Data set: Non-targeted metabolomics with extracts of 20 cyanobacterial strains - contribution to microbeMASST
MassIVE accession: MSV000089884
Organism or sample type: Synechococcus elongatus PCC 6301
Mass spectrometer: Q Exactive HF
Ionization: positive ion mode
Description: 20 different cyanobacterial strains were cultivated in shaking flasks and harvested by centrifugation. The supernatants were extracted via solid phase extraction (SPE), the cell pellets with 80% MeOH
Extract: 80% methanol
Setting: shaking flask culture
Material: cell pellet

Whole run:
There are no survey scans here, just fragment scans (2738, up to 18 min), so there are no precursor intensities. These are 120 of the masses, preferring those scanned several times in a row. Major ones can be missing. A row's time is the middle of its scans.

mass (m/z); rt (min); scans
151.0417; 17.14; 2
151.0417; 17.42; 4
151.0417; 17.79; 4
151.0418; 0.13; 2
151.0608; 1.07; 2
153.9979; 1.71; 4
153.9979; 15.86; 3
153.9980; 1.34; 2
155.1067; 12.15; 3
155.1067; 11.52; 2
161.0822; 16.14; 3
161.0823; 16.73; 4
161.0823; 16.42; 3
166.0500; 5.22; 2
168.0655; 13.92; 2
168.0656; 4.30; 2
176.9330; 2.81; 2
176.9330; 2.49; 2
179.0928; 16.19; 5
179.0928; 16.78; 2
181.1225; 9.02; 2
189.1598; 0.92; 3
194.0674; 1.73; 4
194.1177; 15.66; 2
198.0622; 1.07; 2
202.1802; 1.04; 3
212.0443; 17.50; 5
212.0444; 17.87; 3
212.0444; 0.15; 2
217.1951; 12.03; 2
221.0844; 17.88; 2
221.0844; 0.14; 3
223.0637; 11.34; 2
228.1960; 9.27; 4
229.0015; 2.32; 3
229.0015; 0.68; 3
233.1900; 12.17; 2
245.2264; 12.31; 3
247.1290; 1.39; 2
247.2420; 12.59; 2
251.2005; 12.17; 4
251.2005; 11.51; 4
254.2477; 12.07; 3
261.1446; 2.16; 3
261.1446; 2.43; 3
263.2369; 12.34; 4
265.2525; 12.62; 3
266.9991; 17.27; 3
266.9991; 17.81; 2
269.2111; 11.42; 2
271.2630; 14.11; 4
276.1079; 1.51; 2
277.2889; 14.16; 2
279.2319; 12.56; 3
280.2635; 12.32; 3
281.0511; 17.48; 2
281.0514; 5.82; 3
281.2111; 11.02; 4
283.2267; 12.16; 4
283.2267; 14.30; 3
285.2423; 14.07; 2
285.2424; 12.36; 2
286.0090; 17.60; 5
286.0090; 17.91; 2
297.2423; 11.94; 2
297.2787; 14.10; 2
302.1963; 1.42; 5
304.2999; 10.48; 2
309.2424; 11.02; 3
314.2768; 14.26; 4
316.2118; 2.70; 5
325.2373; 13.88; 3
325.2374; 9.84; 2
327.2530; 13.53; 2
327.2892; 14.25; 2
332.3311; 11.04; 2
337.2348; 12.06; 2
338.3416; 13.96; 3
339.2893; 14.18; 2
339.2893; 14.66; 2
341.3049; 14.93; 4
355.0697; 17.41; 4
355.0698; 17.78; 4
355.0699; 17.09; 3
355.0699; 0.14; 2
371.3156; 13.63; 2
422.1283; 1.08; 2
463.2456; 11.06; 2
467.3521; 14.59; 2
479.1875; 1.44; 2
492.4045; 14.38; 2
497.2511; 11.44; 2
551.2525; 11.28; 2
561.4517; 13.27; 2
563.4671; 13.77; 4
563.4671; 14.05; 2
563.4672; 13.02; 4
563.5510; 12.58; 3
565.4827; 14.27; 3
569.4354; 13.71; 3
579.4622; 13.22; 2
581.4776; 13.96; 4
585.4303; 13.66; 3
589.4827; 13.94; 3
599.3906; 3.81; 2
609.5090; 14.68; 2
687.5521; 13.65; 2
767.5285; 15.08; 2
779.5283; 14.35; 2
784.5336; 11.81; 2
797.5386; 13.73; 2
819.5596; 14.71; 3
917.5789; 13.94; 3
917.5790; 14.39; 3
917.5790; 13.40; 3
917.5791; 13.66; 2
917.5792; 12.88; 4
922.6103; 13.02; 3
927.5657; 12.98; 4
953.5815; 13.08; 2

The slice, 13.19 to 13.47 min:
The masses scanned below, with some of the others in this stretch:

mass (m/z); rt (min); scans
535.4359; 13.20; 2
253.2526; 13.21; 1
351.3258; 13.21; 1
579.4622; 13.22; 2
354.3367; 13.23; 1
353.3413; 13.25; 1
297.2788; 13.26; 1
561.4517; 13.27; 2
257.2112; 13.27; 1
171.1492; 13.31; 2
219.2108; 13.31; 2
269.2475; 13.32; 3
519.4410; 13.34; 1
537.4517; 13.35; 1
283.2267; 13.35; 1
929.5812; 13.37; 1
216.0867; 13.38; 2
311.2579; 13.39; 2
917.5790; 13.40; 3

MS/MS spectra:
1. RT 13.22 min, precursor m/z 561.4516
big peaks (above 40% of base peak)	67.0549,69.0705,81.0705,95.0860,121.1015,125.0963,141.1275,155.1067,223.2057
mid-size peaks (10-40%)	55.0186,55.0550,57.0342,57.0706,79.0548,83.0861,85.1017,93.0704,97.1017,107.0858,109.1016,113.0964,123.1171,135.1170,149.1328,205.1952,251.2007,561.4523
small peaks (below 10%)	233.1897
Best ion formula, uncertain: C35H61O5+.
Annotated peaks:
  55.0186 = C3H3O+
  55.0550 = C4H7+
  57.0342 = C3H5O+
  57.0706 = C4H9+
  67.0549 = C5H7+
  69.0705 = C5H9+
  79.0548 = C6H7+
  81.0705 = C6H9+
  83.0861 = C6H11+
  85.1017 = C6H13+
  93.0704 = C7H9+
  95.0860 = C7H11+
  97.1017 = C7H13+
  107.0858 = C8H11+
  109.1016 = C8H13+
  113.0964 = C7H13O+
  121.1015 = C9H13+
  123.1171 = C9H15+
  125.0963 = C8H13O+
  135.1170 = C10H15+
  141.1275 = C9H17O+
  149.1328 = C11H17+
  155.1067 = C9H15O2+
  205.1952 = C15H25+
  223.2057 = C15H27O+
  251.2007 = C16H27O2+
  561.4523 = precursor

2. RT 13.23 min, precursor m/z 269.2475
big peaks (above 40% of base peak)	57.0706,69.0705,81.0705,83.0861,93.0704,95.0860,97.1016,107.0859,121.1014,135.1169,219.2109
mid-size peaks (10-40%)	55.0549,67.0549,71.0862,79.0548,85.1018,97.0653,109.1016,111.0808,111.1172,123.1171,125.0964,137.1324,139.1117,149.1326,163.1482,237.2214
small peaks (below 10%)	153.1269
Composition C17H33O2+; not identified further. (p = 1.00).
Chance of each structure for C17H34O3 [M+H-H2O]+:
  methyl 7-hydroxyhexadecanoate, CCCCCCCCCC(O)CCCCCC(=O)OC: 0.07
  methyl 10-hydroxyhexadecanoate, CCCCCCC(O)CCCCCCCCC(=O)OC: 0.07
  methyl 8-hydroxyhexadecanoate, CCCCCCCCC(O)CCCCCCC(=O)OC: 0.06
  methyl 6-hydroxyhexadecanoate, CCCCCCCCCCC(O)CCCCC(=O)OC: 0.05
  methyl 9-hydroxyhexadecanoate, CCCCCCCC(O)CCCCCCCC(=O)OC: 0.03
  something else: 0.72
Annotated peaks:
  55.0549 = C4H7+
  57.0706 = C4H9+
  67.0549 = C5H7+
  69.0705 = C5H9+
  71.0862 = C5H11+
  79.0548 = C6H7+
  81.0705 = C6H9+
  83.0861 = C6H11+
  85.1018 = C6H13+
  93.0704 = C7H9+
  95.0860 = C7H11+
  97.0653 = C6H9O+
  97.1016 = C7H13+
  107.0859 = C8H11+
  109.1016 = C8H13+
  111.0808 = C7H11O+
  111.1172 = C8H15+
  121.1014 = C9H13+
  123.1171 = C9H15+
  125.0964 = C8H13O+
  135.1169 = C10H15+
  137.1324 = C10H17+
  139.1117 = C9H15O+
  219.2109 = C16H27+
  237.2214 = C16H29O+

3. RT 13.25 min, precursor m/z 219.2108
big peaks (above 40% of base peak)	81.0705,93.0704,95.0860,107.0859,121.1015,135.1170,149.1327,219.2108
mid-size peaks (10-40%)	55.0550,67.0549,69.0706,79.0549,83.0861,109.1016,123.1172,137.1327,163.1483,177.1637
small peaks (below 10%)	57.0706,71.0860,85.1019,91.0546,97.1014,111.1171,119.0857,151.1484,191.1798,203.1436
Composition C16H27+; not identified further. (p = 1.00).
Annotated peaks:
  55.0550 = C4H7+
  57.0706 = C4H9+
  67.0549 = C5H7+
  69.0706 = C5H9+
  79.0549 = C6H7+
  81.0705 = C6H9+
  83.0861 = C6H11+
  93.0704 = C7H9+
  95.0860 = C7H11+
  97.1014 = C7H13+
  107.0859 = C8H11+
  109.1016 = C8H13+
  121.1015 = C9H13+
  123.1172 = C9H15+
  135.1170 = C10H15+
  137.1327 = C10H17+
  149.1327 = C11H17+
  151.1484 = C11H19+
  163.1483 = C12H19+
  177.1637 = C13H21+
  219.2108 = precursor

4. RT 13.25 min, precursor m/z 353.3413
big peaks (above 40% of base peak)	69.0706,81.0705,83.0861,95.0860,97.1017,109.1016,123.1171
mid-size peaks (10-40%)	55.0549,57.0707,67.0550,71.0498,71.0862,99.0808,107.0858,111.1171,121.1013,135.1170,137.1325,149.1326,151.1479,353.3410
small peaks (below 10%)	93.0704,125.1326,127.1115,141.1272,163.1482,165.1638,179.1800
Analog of FA 22:1; mass difference +14.0157, +CH2. Ion C23H45O2+, neutral C23H44O2. Most simply one more CH2 (methylated form or homolog), position undetermined.
Annotated peaks:
  55.0549 = C4H7+
  57.0707 = C4H9+
  67.0550 = C5H7+
  69.0706 = C5H9+
  71.0498 = C4H7O+
  71.0862 = C5H11+
  81.0705 = C6H9+
  83.0861 = C6H11+
  93.0704 = C7H9+
  95.0860 = C7H11+
  97.1017 = C7H13+
  99.0808 = C6H11O+
  107.0858 = C8H11+
  109.1016 = C8H13+
  111.1171 = C8H15+
  121.1013 = C9H13+
  123.1171 = C9H15+
  125.1326 = C9H17+
  127.1115 = C8H15O+
  135.1170 = C10H15+
  137.1325 = C10H17+
  141.1272 = C9H17O+
  149.1326 = C11H17+
  151.1479 = C11H19+
  163.1482 = C12H19+
  165.1638 = C12H21+
  179.1800 = C13H23+
  353.3410 = precursor

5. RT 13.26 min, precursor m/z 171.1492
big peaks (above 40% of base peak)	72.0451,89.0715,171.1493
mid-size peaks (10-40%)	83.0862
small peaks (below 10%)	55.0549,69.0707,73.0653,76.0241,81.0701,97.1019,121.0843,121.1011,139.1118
C9H19N2O+; most likely C9H18N2O as [M+H]+. No structure assigned. (p = 0.90).
Chance of each structure for C9H18N2O [M+H]+:
  3-Cyclohexyl-1,1-dimethylurea, CN(C)C(=O)NC1CCCCC1: 0.28
  something else: 0.72
Annotated peaks:
  55.0549 = C4H7+
  69.0707 = C5H9+
  72.0451 = C3H6NO+
  83.0862 = C6H11+
  89.0715 = C3H9N2O+
  171.1493 = precursor

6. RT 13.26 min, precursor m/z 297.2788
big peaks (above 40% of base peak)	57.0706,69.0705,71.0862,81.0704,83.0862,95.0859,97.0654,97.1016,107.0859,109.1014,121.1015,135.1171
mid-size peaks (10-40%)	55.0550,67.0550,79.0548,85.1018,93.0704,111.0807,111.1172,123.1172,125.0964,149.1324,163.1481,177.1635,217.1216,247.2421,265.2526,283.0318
Tentatively the lipid FA 18:1 methyl ester (C19H36O2, [M+H]+). (p = 0.64).
Annotated peaks:
  55.0550 = C4H7+
  57.0706 = C4H9+
  67.0550 = C5H7+
  69.0705 = C5H9+
  71.0862 = C5H11+
  79.0548 = C6H7+
  81.0704 = C6H9+
  83.0862 = C6H11+
  85.1018 = C6H13+
  93.0704 = C7H9+
  95.0859 = C7H11+
  97.0654 = C6H9O+
  97.1016 = C7H13+
  107.0859 = C8H11+
  109.1014 = C8H13+
  111.0807 = C7H11O+
  111.1172 = C8H15+
  121.1015 = C9H13+
  123.1172 = C9H15+
  125.0964 = C8H13O+
  135.1171 = C10H15+
  149.1324 = C11H17+
  163.1481 = C12H19+
  247.2421 = C18H31+
  265.2526 = C18H33O+

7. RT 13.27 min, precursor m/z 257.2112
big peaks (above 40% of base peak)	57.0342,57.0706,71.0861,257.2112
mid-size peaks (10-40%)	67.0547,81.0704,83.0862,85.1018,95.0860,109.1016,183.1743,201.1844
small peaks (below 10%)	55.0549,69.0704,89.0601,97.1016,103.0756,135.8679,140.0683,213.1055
Lipid MG 12:0 (C15H30O4, [M+H-H2O]+), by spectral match.
Annotated peaks:
  55.0549 = C4H7+
  57.0342 = C3H5O+
  57.0706 = C4H9+
  67.0547 = C5H7+
  69.0704 = C5H9+
  71.0861 = C5H11+
  81.0704 = C6H9+
  83.0862 = C6H11+
  85.1018 = C6H13+
  95.0860 = C7H11+
  97.1016 = C7H13+
  103.0756 = C5H11O2+
  109.1016 = C8H13+
  183.1743 = C12H23O+
  257.2112 = precursor

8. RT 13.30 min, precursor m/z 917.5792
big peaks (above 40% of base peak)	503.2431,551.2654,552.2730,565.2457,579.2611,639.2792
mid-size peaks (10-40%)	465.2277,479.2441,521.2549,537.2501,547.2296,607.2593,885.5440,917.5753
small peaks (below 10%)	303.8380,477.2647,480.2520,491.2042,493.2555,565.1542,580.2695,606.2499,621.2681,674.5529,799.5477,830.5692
Best ion formula, uncertain: C56H77N4O7+. (p = 0.54).
Chance of each structure for C56H76N4O7 [M+H]+:
  C=Cc1c(C)c2cc3nc(c4c5nc(cc6[nH]c(cc1[nH]2)c(C)c6CC)C(C)=C5C(=O)OC4(OC)C(=O)OC)C(CCC(=O)OCC=C(C)CCCC(C)CCCC(C)CCCC(C)C)C3C: 0.27
  C=Cc1c2[nH]c(c1C)C=C1N=C(C(=C(O)C(=O)OC)C3=NC(=CC4=NC(=C2)C(C)=C4CC)C(C)=C3C(=O)OC)C(CCC(=O)OCC=C(C)CCCC(C)CCCC(C)CCCC(C)C)C1C: 0.04
  something else: 0.69
Annotated peaks:
  477.2647 = C30H37O5+
  479.2441 = C29H35O6+
  493.2555 = C37H33O+
  521.2549 = C31H37O7+
  537.2501 = C32H33N4O4+
  551.2654 = C30H37N3O7+•
  552.2730 = C30H38N3O7+
  565.2457 = C33H33N4O5+
  579.2611 = C34H35N4O5+
  606.2499 = C37H36NO7+
  607.2593 = C37H37NO7+•
  917.5753 = precursor

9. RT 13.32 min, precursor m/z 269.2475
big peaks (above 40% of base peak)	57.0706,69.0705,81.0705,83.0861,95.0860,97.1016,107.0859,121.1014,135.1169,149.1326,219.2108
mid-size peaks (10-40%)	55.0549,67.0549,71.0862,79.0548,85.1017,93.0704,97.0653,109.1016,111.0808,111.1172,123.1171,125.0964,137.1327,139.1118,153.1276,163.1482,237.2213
Composition C17H33O2+; not identified further. (p = 1.00). Class: Fatty Acyls. May be an in-source fragment.
Annotated peaks:
  55.0549 = C4H7+
  57.0706 = C4H9+
  67.0549 = C5H7+
  69.0705 = C5H9+
  71.0862 = C5H11+
  79.0548 = C6H7+
  81.0705 = C6H9+
  83.0861 = C6H11+
  85.1017 = C6H13+
  93.0704 = C7H9+
  95.0860 = C7H11+
  97.0653 = C6H9O+
  97.1016 = C7H13+
  107.0859 = C8H11+
  109.1016 = C8H13+
  111.0808 = C7H11O+
  111.1172 = C8H15+
  121.1014 = C9H13+
  123.1171 = C9H15+
  125.0964 = C8H13O+
  135.1169 = C10H15+
  137.1327 = C10H17+
  139.1118 = C9H15O+
  153.1276 = C10H17O+
  219.2108 = C16H27+
  237.2213 = C16H29O+

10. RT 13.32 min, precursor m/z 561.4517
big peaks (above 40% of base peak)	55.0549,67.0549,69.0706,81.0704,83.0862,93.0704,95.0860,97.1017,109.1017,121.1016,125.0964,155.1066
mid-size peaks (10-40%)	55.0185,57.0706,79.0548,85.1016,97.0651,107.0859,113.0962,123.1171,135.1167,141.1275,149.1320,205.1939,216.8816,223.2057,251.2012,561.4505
Best ion formula, uncertain: C35H61O5+.
Annotated peaks:
  55.0185 = C3H3O+
  55.0549 = C4H7+
  57.0706 = C4H9+
  67.0549 = C5H7+
  69.0706 = C5H9+
  79.0548 = C6H7+
  81.0704 = C6H9+
  83.0862 = C6H11+
  85.1016 = C6H13+
  93.0704 = C7H9+
  95.0860 = C7H11+
  97.0651 = C6H9O+
  97.1017 = C7H13+
  107.0859 = C8H11+
  109.1017 = C8H13+
  113.0962 = C7H13O+
  121.1016 = C9H13+
  123.1171 = C9H15+
  125.0964 = C8H13O+
  135.1167 = C10H15+
  141.1275 = C9H17O+
  149.1320 = C11H17+
  155.1066 = C9H15O2+
  223.2057 = C15H27O+
  251.2012 = C16H27O2+
  561.4505 = precursor

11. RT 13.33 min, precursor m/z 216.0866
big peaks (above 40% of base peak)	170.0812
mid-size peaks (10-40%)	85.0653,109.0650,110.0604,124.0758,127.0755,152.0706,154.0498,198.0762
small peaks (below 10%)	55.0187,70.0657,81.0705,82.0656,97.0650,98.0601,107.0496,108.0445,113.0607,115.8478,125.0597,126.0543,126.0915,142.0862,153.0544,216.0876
C9H14NO5+; most likely C9H13NO5 as [M+H]+. No structure assigned. (p = 0.78).
Annotated peaks:
  81.0705 = C6H9+
  85.0653 = C5H9O+
  109.0650 = C7H9O+
  110.0604 = C6H8NO+
  124.0758 = C7H10NO+
  125.0597 = C7H9O2+
  127.0755 = C7H11O2+
  142.0862 = C7H12NO2+
  152.0706 = C8H10NO2+
  154.0498 = C7H8NO3+
  170.0812 = C8H12NO3+
  198.0762 = C9H12NO4+
  216.0876 = precursor

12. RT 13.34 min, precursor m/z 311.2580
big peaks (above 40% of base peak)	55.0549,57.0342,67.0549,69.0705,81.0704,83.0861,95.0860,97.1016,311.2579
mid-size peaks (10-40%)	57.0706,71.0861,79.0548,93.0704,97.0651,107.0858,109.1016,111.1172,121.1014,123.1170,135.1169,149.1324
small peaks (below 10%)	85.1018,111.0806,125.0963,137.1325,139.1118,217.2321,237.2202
Composition C19H35O3+; not identified further. (p = 1.00).
Annotated peaks:
  55.0549 = C4H7+
  57.0342 = C3H5O+
  57.0706 = C4H9+
  67.0549 = C5H7+
  69.0705 = C5H9+
  71.0861 = C5H11+
  79.0548 = C6H7+
  81.0704 = C6H9+
  83.0861 = C6H11+
  85.1018 = C6H13+
  93.0704 = C7H9+
  95.0860 = C7H11+
  97.0651 = C6H9O+
  97.1016 = C7H13+
  107.0858 = C8H11+
  109.1016 = C8H13+
  111.0806 = C7H11O+
  111.1172 = C8H15+
  121.1014 = C9H13+
  123.1170 = C9H15+
  125.0963 = C8H13O+
  135.1169 = C10H15+
  137.1325 = C10H17+
  139.1118 = C9H15O+
  149.1324 = C11H17+
  311.2579 = precursor

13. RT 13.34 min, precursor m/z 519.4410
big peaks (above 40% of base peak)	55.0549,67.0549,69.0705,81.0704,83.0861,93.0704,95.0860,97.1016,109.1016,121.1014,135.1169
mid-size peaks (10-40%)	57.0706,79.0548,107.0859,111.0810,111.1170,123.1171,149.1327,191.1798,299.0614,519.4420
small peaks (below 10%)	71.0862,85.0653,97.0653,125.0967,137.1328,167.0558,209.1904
Composition C33H59O4+; not identified further. (p = 0.93). Class: Glycerolipids.
Annotated peaks:
  55.0549 = C4H7+
  57.0706 = C4H9+
  67.0549 = C5H7+
  69.0705 = C5H9+
  71.0862 = C5H11+
  79.0548 = C6H7+
  81.0704 = C6H9+
  83.0861 = C6H11+
  85.0653 = C5H9O+
  93.0704 = C7H9+
  95.0860 = C7H11+
  97.0653 = C6H9O+
  97.1016 = C7H13+
  107.0859 = C8H11+
  109.1016 = C8H13+
  111.0810 = C7H11O+
  111.1170 = C8H15+
  121.1014 = C9H13+
  123.1171 = C9H15+
  125.0967 = C8H13O+
  135.1169 = C10H15+
  137.1328 = C10H17+
  149.1327 = C11H17+
  191.1798 = C14H23+
  209.1904 = C14H25O+
  519.4420 = precursor

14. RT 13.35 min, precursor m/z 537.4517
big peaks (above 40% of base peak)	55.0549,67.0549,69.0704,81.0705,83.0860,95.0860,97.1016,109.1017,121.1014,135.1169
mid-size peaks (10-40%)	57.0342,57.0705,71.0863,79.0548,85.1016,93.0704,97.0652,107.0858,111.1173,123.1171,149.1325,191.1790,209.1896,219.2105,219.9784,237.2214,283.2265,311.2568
C33H61O5+; most likely C33H60O5 as [M+H]+. No structure assigned. (p = 0.99). Class: Glycerolipids.
Annotated peaks:
  55.0549 = C4H7+
  57.0342 = C3H5O+
  57.0705 = C4H9+
  67.0549 = C5H7+
  69.0704 = C5H9+
  71.0863 = C5H11+
  79.0548 = C6H7+
  81.0705 = C6H9+
  83.0860 = C6H11+
  85.1016 = C6H13+
  93.0704 = C7H9+
  95.0860 = C7H11+
  97.0652 = C6H9O+
  97.1016 = C7H13+
  107.0858 = C8H11+
  109.1017 = C8H13+
  111.1173 = C8H15+
  121.1014 = C9H13+
  123.1171 = C9H15+
  135.1169 = C10H15+
  149.1325 = C11H17+
  219.2105 = C16H27+
  237.2214 = C16H29O+

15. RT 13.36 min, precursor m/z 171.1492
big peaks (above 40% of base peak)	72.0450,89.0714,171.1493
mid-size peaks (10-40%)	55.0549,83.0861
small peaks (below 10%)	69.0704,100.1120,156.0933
C9H19N2O+; most likely C9H18N2O as [M+H]+. No structure assigned. (p = 0.90).
Chance of each structure for C9H18N2O [M+H]+:
  3-Cyclohexyl-1,1-dimethylurea, CN(C)C(=O)NC1CCCCC1: 0.28
  something else: 0.72
Annotated peaks:
  55.0549 = C4H7+
  72.0450 = C3H6NO+
  83.0861 = C6H11+
  89.0714 = C3H9N2O+
  171.1493 = precursor

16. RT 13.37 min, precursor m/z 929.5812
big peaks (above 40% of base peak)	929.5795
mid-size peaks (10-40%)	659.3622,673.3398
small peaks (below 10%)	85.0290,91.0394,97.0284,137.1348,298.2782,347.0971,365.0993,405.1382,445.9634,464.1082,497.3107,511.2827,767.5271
Fragments with one fitting formula: 97.0284 C5H5O2+, 91.0394 C3H7O3+, 85.0290 C4H5O2+.

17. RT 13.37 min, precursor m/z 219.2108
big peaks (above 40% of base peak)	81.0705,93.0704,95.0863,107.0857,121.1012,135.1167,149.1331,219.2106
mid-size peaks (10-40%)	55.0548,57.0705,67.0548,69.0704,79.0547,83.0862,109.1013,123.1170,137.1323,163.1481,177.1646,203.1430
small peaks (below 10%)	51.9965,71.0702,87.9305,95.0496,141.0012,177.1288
Composition C16H27+; not identified further. (p = 1.00).
Annotated peaks:
  55.0548 = C4H7+
  57.0705 = C4H9+
  67.0548 = C5H7+
  69.0704 = C5H9+
  79.0547 = C6H7+
  81.0705 = C6H9+
  83.0862 = C6H11+
  93.0704 = C7H9+
  95.0863 = C7H11+
  107.0857 = C8H11+
  109.1013 = C8H13+
  121.1012 = C9H13+
  123.1170 = C9H15+
  135.1167 = C10H15+
  137.1323 = C10H17+
  149.1331 = C11H17+
  163.1481 = C12H19+
  177.1646 = C13H21+
  219.2106 = precursor

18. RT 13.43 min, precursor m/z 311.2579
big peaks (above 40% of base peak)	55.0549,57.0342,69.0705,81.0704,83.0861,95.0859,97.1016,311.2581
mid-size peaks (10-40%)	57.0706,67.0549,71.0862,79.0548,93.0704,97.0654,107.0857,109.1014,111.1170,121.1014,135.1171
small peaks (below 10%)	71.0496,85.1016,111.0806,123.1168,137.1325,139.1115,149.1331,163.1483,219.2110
Composition C19H35O3+; not identified further. (p = 1.00).
Annotated peaks:
  55.0549 = C4H7+
  57.0342 = C3H5O+
  57.0706 = C4H9+
  67.0549 = C5H7+
  69.0705 = C5H9+
  71.0496 = C4H7O+
  71.0862 = C5H11+
  79.0548 = C6H7+
  81.0704 = C6H9+
  83.0861 = C6H11+
  85.1016 = C6H13+
  93.0704 = C7H9+
  95.0859 = C7H11+
  97.0654 = C6H9O+
  97.1016 = C7H13+
  107.0857 = C8H11+
  109.1014 = C8H13+
  111.0806 = C7H11O+
  111.1170 = C8H15+
  121.1014 = C9H13+
  123.1168 = C9H15+
  135.1171 = C10H15+
  137.1325 = C10H17+
  139.1115 = C9H15O+
  149.1331 = C11H17+
  163.1483 = C12H19+
  219.2110 = C16H27+
  311.2581 = precursor

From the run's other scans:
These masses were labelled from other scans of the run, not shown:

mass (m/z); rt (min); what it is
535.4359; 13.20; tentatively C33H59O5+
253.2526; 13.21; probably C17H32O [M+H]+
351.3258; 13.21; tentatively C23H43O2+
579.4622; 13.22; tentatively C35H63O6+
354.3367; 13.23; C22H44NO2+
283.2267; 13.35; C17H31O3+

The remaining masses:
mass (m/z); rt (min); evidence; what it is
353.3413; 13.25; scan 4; C23H45O2+
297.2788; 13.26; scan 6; tentatively FA 18:1 methyl ester, C19H36O2 [M+H]+
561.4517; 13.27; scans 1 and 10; tentatively C35H61O5+
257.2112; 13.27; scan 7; putatively MG 12:0, C15H30O4 [M+H-H2O]+
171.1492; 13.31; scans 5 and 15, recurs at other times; probably C9H18N2O [M+H]+ (perhaps background, or a peak's tail)
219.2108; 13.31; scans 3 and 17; C16H27+
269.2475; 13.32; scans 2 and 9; C17H33O2+
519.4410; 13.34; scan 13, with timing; probably [M+H-H2O]+ of the molecule that gives 537.4517 (C33H60O5)
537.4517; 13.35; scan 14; probably C33H60O5 [M+H]+
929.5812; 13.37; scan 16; unknown
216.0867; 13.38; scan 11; probably C9H13NO5 [M+H]+
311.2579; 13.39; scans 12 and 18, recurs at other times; C19H35O3+ (perhaps background, or a peak's tail)
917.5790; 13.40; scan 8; tentatively C56H77N4O7+

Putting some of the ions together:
- At 13.35 min, 2 masses probably come from one molecule, C33H60O5: 537.4517 [M+H]+ and 519.4410 [M+H-H2O]+.